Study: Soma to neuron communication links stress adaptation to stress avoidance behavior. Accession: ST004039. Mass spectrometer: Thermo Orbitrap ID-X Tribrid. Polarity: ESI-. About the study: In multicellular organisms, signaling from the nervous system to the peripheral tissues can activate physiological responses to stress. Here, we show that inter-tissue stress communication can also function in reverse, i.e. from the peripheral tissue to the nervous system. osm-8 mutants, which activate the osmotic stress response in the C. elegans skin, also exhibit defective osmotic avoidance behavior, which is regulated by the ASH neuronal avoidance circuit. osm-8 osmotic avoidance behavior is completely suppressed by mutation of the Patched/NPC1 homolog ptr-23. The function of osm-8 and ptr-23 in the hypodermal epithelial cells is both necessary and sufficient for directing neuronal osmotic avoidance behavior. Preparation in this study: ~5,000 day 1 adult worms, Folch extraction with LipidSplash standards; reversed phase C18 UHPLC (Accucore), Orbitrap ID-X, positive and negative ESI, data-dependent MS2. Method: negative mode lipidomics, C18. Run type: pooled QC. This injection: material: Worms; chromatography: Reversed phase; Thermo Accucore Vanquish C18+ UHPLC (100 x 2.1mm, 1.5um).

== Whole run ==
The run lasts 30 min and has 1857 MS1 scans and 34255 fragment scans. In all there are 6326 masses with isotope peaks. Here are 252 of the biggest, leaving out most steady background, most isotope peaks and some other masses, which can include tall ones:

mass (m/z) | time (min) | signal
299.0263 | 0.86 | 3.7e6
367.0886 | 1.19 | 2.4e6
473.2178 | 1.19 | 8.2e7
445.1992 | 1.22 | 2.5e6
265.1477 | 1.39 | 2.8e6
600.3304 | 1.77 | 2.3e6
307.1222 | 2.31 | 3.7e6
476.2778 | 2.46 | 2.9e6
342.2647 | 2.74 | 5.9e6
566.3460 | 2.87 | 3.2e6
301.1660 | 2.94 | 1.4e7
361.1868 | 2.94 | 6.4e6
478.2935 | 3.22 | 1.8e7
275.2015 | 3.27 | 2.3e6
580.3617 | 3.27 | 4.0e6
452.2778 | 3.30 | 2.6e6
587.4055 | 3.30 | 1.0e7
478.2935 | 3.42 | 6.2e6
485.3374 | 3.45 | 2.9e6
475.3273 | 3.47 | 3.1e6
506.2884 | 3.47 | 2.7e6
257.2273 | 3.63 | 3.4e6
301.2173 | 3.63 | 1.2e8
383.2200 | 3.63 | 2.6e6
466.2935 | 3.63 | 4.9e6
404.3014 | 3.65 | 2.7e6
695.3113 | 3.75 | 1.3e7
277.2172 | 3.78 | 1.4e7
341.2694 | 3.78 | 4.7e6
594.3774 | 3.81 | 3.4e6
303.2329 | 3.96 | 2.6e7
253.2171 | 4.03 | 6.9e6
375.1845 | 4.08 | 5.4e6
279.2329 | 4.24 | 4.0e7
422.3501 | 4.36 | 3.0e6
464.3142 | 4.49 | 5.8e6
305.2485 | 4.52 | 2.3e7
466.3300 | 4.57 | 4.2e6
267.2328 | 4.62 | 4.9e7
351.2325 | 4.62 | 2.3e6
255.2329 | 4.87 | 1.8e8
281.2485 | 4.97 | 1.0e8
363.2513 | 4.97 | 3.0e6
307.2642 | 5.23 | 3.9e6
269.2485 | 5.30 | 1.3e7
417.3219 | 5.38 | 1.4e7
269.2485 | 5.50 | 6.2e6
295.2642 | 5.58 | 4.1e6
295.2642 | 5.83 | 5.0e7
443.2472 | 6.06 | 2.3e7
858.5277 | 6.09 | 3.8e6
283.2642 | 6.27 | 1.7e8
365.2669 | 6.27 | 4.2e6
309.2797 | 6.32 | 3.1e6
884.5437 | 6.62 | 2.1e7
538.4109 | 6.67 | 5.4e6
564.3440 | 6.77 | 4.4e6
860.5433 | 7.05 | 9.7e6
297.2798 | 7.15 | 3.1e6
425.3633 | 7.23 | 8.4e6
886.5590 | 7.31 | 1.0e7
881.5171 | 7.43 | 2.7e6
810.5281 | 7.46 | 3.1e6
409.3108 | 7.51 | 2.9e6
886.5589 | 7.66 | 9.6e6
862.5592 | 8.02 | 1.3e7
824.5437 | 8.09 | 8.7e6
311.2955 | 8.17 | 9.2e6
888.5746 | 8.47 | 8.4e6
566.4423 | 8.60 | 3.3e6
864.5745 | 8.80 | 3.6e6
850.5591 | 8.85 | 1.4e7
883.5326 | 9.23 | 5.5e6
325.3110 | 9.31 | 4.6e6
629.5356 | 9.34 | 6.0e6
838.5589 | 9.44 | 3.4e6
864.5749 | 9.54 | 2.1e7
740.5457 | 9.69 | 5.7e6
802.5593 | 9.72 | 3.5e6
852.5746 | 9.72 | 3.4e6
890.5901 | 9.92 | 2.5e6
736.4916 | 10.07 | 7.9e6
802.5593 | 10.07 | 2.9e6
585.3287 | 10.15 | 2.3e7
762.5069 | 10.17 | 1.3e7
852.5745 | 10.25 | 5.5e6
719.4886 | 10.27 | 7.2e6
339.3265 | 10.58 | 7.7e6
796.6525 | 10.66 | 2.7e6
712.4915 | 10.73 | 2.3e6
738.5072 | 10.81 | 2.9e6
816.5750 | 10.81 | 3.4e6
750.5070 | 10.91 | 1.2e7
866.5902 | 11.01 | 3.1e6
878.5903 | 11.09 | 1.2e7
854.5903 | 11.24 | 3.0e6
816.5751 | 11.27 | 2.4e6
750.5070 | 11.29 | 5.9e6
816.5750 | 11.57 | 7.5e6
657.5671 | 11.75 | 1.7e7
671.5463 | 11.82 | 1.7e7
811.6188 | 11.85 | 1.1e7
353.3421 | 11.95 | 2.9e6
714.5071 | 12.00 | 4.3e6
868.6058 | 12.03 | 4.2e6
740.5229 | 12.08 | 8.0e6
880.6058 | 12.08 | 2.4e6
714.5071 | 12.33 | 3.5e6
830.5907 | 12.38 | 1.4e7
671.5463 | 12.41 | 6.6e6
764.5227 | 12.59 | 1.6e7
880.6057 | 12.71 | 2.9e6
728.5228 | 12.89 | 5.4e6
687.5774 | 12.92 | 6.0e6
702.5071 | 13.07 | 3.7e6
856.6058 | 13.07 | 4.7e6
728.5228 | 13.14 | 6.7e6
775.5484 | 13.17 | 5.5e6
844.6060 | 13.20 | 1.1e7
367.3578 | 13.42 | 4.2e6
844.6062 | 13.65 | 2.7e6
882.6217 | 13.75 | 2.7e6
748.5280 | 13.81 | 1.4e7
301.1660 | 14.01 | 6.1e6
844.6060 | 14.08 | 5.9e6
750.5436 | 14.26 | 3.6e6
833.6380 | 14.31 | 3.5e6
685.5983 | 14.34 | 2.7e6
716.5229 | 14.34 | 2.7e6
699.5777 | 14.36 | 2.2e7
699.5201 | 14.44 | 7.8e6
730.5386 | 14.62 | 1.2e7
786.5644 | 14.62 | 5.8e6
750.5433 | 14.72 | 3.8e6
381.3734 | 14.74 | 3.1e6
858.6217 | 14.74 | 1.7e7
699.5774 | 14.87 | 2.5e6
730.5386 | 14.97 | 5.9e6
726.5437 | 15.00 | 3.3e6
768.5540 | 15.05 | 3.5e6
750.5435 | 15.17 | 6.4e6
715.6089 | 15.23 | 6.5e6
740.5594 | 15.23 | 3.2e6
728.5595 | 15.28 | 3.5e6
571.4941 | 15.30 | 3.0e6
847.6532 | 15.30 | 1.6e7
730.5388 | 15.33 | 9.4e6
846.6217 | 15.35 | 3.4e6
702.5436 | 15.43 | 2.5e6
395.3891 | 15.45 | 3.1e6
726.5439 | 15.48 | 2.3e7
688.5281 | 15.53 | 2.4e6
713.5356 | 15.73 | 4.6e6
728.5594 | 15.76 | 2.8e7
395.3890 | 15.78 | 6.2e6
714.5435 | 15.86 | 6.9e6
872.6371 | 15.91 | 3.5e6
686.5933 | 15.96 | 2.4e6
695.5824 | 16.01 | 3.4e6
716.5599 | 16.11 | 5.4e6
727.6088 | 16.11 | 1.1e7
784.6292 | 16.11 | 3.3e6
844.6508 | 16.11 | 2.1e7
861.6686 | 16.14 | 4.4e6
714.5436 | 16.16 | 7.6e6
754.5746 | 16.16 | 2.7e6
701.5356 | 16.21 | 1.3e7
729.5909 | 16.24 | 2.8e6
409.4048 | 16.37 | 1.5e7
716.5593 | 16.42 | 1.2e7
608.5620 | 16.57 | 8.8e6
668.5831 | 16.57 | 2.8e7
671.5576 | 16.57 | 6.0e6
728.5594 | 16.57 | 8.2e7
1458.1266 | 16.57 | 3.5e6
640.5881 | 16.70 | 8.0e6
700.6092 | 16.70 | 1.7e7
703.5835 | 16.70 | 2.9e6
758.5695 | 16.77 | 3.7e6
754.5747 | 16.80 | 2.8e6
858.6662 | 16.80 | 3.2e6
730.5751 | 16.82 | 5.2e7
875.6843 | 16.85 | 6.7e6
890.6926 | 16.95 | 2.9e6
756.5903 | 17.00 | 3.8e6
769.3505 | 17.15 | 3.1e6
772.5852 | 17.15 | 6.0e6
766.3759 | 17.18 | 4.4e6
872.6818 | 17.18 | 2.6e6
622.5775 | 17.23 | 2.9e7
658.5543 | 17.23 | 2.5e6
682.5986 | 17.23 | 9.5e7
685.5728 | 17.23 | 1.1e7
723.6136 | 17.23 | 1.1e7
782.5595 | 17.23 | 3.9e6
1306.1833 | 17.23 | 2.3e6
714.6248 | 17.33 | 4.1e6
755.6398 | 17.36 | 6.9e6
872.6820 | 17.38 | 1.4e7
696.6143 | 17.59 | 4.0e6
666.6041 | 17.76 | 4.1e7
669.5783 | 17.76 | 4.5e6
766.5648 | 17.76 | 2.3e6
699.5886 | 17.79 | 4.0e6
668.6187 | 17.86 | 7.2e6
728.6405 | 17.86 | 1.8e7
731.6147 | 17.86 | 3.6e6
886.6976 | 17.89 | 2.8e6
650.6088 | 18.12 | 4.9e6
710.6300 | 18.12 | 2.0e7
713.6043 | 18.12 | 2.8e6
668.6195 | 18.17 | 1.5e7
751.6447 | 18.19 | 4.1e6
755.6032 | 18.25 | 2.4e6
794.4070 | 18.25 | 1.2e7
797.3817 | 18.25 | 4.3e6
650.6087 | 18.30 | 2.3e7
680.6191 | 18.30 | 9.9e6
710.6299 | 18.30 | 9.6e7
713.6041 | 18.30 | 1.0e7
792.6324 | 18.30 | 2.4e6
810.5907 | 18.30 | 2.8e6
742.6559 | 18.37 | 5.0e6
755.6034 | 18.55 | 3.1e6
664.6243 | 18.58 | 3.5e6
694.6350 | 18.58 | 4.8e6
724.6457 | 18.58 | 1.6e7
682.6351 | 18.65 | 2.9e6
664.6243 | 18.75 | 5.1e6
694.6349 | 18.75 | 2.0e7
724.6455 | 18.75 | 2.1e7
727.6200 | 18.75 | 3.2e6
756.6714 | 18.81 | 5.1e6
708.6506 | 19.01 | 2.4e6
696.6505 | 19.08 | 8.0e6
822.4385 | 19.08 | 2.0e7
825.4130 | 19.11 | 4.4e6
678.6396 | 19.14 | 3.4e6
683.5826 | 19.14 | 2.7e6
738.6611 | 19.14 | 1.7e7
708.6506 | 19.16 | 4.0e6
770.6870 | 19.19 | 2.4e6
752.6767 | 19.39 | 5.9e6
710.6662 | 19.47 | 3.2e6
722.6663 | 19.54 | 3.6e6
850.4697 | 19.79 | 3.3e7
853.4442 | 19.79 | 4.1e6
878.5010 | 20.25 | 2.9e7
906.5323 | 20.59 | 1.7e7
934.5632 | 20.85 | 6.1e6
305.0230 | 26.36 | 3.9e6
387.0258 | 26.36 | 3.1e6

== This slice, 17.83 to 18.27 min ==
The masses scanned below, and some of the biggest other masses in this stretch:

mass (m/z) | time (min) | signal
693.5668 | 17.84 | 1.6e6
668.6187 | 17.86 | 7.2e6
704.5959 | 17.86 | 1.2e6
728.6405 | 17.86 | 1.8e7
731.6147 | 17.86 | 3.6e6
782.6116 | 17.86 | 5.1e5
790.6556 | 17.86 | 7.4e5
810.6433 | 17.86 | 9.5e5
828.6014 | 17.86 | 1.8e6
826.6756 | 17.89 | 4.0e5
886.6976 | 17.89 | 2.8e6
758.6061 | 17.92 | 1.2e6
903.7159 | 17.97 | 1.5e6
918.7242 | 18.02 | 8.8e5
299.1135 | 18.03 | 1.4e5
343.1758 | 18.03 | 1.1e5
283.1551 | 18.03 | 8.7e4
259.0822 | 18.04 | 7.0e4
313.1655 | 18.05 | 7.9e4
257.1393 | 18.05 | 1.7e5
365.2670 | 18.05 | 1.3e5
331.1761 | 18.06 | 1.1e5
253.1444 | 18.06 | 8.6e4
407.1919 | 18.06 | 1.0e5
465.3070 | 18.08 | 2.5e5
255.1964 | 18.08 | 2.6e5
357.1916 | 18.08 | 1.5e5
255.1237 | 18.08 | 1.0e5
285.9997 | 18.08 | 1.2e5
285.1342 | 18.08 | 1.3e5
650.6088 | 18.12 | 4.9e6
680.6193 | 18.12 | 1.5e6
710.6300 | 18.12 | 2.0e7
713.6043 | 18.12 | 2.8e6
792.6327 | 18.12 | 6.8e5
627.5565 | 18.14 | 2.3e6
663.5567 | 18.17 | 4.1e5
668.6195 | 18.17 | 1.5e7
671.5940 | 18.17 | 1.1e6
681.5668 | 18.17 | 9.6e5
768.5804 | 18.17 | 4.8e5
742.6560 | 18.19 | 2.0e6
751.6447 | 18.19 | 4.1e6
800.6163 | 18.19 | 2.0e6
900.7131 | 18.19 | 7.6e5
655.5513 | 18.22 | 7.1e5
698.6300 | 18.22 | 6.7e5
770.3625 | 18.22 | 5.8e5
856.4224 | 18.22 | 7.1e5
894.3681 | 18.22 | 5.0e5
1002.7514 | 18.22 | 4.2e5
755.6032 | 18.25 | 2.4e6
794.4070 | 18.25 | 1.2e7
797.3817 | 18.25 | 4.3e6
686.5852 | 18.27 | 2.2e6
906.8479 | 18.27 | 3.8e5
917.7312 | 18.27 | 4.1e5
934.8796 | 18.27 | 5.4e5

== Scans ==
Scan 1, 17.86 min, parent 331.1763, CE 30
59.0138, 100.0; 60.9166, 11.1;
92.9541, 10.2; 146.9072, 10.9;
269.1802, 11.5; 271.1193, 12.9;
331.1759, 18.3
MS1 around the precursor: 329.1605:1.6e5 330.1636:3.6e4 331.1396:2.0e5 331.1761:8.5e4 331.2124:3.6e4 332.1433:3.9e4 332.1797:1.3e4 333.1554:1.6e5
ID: The ion is C16H27O7-. A better scan would help confirm this. (p = 0.96) The spectrum may be mixed.

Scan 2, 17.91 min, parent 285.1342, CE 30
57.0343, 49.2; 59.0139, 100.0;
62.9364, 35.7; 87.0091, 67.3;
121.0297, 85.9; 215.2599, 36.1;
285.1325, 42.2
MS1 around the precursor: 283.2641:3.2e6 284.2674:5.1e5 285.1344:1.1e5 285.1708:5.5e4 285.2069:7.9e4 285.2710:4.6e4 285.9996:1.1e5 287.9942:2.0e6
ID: Assigned ions: 121.0297 C7H5O2-, 87.0091 C3H3O3-, 59.0139 C2H3O2-. The ion is C14H21O6-. (p = 0.98)

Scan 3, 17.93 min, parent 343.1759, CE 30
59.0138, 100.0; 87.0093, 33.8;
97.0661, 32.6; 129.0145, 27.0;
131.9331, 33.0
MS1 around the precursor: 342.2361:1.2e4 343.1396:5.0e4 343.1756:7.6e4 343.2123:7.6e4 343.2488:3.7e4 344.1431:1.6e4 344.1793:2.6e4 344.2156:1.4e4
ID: The ion is C17H27O7-. (p = 0.94)

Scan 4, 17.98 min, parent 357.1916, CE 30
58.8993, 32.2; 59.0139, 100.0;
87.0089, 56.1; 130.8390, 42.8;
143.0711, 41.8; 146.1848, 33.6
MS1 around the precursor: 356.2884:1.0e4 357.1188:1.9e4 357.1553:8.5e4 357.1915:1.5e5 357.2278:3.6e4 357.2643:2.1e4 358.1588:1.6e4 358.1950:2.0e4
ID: The ion is C18H29O7-. (p = 0.99)

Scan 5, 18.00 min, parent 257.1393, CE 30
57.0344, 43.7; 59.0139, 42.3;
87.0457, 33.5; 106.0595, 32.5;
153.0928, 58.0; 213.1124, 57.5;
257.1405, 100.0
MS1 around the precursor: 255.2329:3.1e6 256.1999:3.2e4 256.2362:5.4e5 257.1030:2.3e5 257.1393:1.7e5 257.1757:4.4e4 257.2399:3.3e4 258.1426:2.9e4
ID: The ion is C13H21O5-. (p = 0.99)

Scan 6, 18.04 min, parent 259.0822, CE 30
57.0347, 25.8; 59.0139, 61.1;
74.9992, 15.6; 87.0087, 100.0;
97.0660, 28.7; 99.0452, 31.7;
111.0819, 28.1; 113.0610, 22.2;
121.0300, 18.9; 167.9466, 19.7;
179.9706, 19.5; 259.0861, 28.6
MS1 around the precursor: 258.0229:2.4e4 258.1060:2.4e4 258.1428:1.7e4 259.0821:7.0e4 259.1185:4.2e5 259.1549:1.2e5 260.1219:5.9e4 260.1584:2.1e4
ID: Assigned product ions: 87.0087 C3H3O3-, 59.0139 C2H3O2-. The ion is C11H15O7-. (p = 0.99)

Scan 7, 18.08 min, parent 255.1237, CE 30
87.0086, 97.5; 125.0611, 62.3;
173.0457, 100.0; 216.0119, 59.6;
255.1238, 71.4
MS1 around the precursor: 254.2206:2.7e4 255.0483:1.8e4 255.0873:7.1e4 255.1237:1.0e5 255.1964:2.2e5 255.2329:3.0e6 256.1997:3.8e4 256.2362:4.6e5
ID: Tentative composition C13H19O5-. (p = 0.72) The spectrum may be mixed.

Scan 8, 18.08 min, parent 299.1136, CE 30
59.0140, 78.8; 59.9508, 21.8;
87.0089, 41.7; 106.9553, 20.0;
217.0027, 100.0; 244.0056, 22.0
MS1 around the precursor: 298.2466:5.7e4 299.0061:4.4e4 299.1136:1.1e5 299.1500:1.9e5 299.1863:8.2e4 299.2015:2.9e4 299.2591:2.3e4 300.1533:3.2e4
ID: Tentative composition C14H19O7-. A better scan would help confirm this. The spectrum may be mixed.

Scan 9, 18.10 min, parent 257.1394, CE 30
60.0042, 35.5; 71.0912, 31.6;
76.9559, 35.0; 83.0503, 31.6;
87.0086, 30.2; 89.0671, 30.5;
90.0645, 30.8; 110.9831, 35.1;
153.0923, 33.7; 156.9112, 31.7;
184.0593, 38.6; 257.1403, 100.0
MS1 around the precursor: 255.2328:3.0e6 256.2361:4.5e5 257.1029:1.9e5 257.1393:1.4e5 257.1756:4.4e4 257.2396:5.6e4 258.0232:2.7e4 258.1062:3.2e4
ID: The ion is C13H21O5-. A better scan would help confirm this. The spectrum may be mixed.

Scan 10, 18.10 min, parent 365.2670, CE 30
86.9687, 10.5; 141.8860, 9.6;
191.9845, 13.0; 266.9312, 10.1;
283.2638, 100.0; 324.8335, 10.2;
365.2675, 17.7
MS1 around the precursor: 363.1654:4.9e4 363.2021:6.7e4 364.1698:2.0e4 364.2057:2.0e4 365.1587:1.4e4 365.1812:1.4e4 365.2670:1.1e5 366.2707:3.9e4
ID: Tentative composition C20H38NaO4-. Another ion of the same compound would help confirm this. (p = 0.61)

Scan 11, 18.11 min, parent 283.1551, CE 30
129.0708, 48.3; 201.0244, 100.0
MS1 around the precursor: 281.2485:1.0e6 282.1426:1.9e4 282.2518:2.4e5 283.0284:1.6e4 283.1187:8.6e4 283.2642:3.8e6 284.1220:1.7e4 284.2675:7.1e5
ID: Tentative composition C15H23O5-. A better scan would help confirm this. The spectrum may be mixed.

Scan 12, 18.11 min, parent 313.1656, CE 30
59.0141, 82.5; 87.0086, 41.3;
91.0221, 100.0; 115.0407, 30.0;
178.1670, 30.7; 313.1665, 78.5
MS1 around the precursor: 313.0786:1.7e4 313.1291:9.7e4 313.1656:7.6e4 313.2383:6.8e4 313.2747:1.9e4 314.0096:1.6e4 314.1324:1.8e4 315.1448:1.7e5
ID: Fragments: 87.0086 C3H3O3-, 59.0141 C2H3O2-. Tentative composition C16H25O6-. (p = 0.54) The spectrum may be mixed.

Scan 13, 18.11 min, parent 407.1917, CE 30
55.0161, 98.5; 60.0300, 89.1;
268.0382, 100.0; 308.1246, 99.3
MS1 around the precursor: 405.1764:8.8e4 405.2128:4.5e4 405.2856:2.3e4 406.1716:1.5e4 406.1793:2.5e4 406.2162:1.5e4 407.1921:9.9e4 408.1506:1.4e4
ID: Tentative composition C18H31O10-. A better scan would help confirm this. Some main peaks are unassigned, so the spectrum may be mixed.

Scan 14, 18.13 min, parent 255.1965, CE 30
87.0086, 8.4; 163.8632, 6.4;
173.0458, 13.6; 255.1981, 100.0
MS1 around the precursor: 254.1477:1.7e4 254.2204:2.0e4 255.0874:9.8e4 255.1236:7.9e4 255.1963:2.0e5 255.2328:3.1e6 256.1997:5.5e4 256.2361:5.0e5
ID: Tentative composition C15H27O3-. A better scan would help confirm this. The spectrum may be mixed.

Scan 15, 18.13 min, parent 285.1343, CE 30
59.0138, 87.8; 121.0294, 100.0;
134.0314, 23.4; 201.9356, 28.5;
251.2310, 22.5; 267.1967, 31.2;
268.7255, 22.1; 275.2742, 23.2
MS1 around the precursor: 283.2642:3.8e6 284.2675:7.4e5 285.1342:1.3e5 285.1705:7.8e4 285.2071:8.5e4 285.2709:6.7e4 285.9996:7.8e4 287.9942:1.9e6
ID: The ion is C14H21O6-. A better scan would help confirm this. (p = 0.96) The spectrum may be mixed.

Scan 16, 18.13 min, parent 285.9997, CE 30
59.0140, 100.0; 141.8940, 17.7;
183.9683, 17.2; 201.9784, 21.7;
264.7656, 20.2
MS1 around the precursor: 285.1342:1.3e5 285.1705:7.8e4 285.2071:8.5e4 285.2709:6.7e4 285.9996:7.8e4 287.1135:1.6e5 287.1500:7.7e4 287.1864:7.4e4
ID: Reads as inorganic or metal-containing ion. (p = 0.65) The spectrum may be mixed.

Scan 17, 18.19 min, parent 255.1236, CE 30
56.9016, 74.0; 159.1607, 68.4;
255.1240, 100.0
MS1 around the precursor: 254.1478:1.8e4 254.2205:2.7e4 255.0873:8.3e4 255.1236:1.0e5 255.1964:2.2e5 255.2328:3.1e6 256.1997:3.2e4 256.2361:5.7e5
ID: Tentative composition C13H19O5-. A better scan would help confirm this. The spectrum may be mixed.

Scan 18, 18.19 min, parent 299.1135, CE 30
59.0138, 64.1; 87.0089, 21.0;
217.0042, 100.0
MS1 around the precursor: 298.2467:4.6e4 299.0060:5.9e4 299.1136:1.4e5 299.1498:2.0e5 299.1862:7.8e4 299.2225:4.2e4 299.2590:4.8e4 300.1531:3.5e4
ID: Tentative composition C14H19O7-. A better scan would help confirm this. The spectrum may be mixed.

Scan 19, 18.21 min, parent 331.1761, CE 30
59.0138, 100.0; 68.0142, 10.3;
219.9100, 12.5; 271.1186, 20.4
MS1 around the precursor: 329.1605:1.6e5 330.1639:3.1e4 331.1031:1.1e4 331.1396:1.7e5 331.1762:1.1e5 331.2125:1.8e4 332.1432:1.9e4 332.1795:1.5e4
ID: Assigned product ions: 271.1186 C13H19O6-, 59.0138 C2H3O2-. Tentative composition C16H27O7-. (p = 0.64) The spectrum may be mixed.

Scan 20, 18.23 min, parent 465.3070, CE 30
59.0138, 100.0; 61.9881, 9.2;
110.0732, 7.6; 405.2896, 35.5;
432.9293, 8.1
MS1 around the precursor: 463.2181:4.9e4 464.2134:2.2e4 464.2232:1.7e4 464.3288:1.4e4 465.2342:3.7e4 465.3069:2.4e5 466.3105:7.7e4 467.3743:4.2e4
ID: Tentative formulas, best first: C24H41N4O5- 0.08.

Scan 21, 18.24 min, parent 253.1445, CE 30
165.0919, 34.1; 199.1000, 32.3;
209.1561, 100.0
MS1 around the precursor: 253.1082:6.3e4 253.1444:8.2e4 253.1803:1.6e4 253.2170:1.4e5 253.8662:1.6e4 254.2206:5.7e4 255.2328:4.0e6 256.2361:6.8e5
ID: C14H21O4-; most likely C14H22O4 as [M-H]-. No structure assigned. The spectrum may be mixed.

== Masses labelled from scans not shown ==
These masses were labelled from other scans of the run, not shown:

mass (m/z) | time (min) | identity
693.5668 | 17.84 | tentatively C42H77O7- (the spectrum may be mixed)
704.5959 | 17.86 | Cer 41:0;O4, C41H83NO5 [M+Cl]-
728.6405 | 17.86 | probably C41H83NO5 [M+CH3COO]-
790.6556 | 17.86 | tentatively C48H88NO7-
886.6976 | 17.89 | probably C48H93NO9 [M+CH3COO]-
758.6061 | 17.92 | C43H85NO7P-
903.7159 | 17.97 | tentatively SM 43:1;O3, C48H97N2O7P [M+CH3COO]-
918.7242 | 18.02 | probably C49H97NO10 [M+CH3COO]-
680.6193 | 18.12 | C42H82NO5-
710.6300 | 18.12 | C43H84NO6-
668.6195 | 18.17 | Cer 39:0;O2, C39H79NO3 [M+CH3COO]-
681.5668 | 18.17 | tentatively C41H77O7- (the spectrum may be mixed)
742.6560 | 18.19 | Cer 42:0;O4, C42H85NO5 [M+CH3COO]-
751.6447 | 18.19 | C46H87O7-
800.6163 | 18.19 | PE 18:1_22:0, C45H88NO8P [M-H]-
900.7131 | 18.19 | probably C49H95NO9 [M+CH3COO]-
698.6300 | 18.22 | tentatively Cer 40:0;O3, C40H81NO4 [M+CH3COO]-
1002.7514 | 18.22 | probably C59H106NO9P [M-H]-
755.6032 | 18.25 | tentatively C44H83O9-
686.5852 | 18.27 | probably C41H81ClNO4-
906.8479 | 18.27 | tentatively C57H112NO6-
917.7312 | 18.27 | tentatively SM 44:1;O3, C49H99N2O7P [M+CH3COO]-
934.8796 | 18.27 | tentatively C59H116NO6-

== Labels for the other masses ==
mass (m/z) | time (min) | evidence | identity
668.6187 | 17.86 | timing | probably [M-H]- of the molecule that gives 704.5959 (Cer 41:0;O4)
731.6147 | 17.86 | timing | probably [M+NO3]- of the molecule that gives 704.5959 (Cer 41:0;O4)
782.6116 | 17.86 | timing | probably [M+CF3COO]- of the molecule that gives 704.5959 (Cer 41:0;O4)
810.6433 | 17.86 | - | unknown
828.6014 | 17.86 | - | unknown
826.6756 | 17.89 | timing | probably [M-H]- of the molecule that gives 886.6976 (C48H93NO9)
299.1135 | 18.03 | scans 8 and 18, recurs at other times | tentatively C14H19O7- (the spectrum may be mixed) (perhaps background, or a peak's tail)
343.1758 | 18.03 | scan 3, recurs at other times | C17H27O7- (perhaps background, or a peak's tail)
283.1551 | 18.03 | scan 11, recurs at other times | tentatively C15H23O5- (the spectrum may be mixed) (perhaps background, or a peak's tail)
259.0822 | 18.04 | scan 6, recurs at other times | C11H15O7- (perhaps background, or a peak's tail)
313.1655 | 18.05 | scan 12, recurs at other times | tentatively C16H25O6- (the spectrum may be mixed) (perhaps background, or a peak's tail)
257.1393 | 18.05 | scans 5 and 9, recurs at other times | C13H21O5- (perhaps background, or a peak's tail)
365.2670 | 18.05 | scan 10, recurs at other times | tentatively C20H38NaO4- (perhaps background, or a peak's tail)
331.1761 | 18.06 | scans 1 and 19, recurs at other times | probably C16H27O7- (the spectrum may be mixed) (perhaps background, or a peak's tail)
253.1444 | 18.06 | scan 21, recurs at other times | probably C14H22O4 [M-H]- (the spectrum may be mixed) (perhaps background, or a peak's tail)
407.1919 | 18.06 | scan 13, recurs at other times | tentatively C18H31O10- (the spectrum may be mixed) (perhaps background, or a peak's tail)
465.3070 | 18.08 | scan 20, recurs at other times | unknown (perhaps background, or a peak's tail)
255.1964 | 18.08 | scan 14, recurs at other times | tentatively C15H27O3- (the spectrum may be mixed) (perhaps background, or a peak's tail)
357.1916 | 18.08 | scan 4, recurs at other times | C18H29O7- (perhaps background, or a peak's tail)
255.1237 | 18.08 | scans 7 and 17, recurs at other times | tentatively C13H19O5- (the spectrum may be mixed) (perhaps background, or a peak's tail)
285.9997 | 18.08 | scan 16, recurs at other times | probably an inorganic or metal-containing ion (perhaps background, or a peak's tail)
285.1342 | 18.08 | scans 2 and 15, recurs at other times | C14H21O6- (perhaps background, or a peak's tail)
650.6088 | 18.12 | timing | probably [M-H]- of the molecule that gives 710.6300 (C41H81NO4)
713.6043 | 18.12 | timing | probably [M+NO3]- of the molecule that gives 710.6300 (C41H81NO4)
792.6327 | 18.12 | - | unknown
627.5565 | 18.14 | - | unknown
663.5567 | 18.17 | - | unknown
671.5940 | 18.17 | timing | probably [M+NO3]- of the molecule that gives 668.6195 (Cer 39:0;O2)
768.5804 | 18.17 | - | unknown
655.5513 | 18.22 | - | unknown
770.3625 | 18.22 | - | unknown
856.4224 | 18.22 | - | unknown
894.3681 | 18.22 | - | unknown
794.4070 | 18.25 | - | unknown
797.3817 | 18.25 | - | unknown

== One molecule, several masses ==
- At 17.86 min, 4 masses probably come from one molecule, Cer 41:0;O4 (C41H83NO5): 704.5959 [M+Cl]-, 668.6187 [M-H]-, 731.6147 [M+NO3]- and 782.6116 [M+CF3COO]-.
- At 17.89 min, 2 masses probably come from one molecule, C48H93NO9: 886.6976 [M+CH3COO]- and 826.6756 [M-H]-.
- At 18.12 min, 3 masses probably come from one molecule, C41H81NO4: 710.6300 [M+CH3COO]-, 650.6088 [M-H]- and 713.6043 [M+NO3]-.
- At 18.17 min, 2 masses probably come from one molecule, Cer 39:0;O2 (C39H79NO3): 668.6195 [M+CH3COO]- and 671.5940 [M+NO3]-.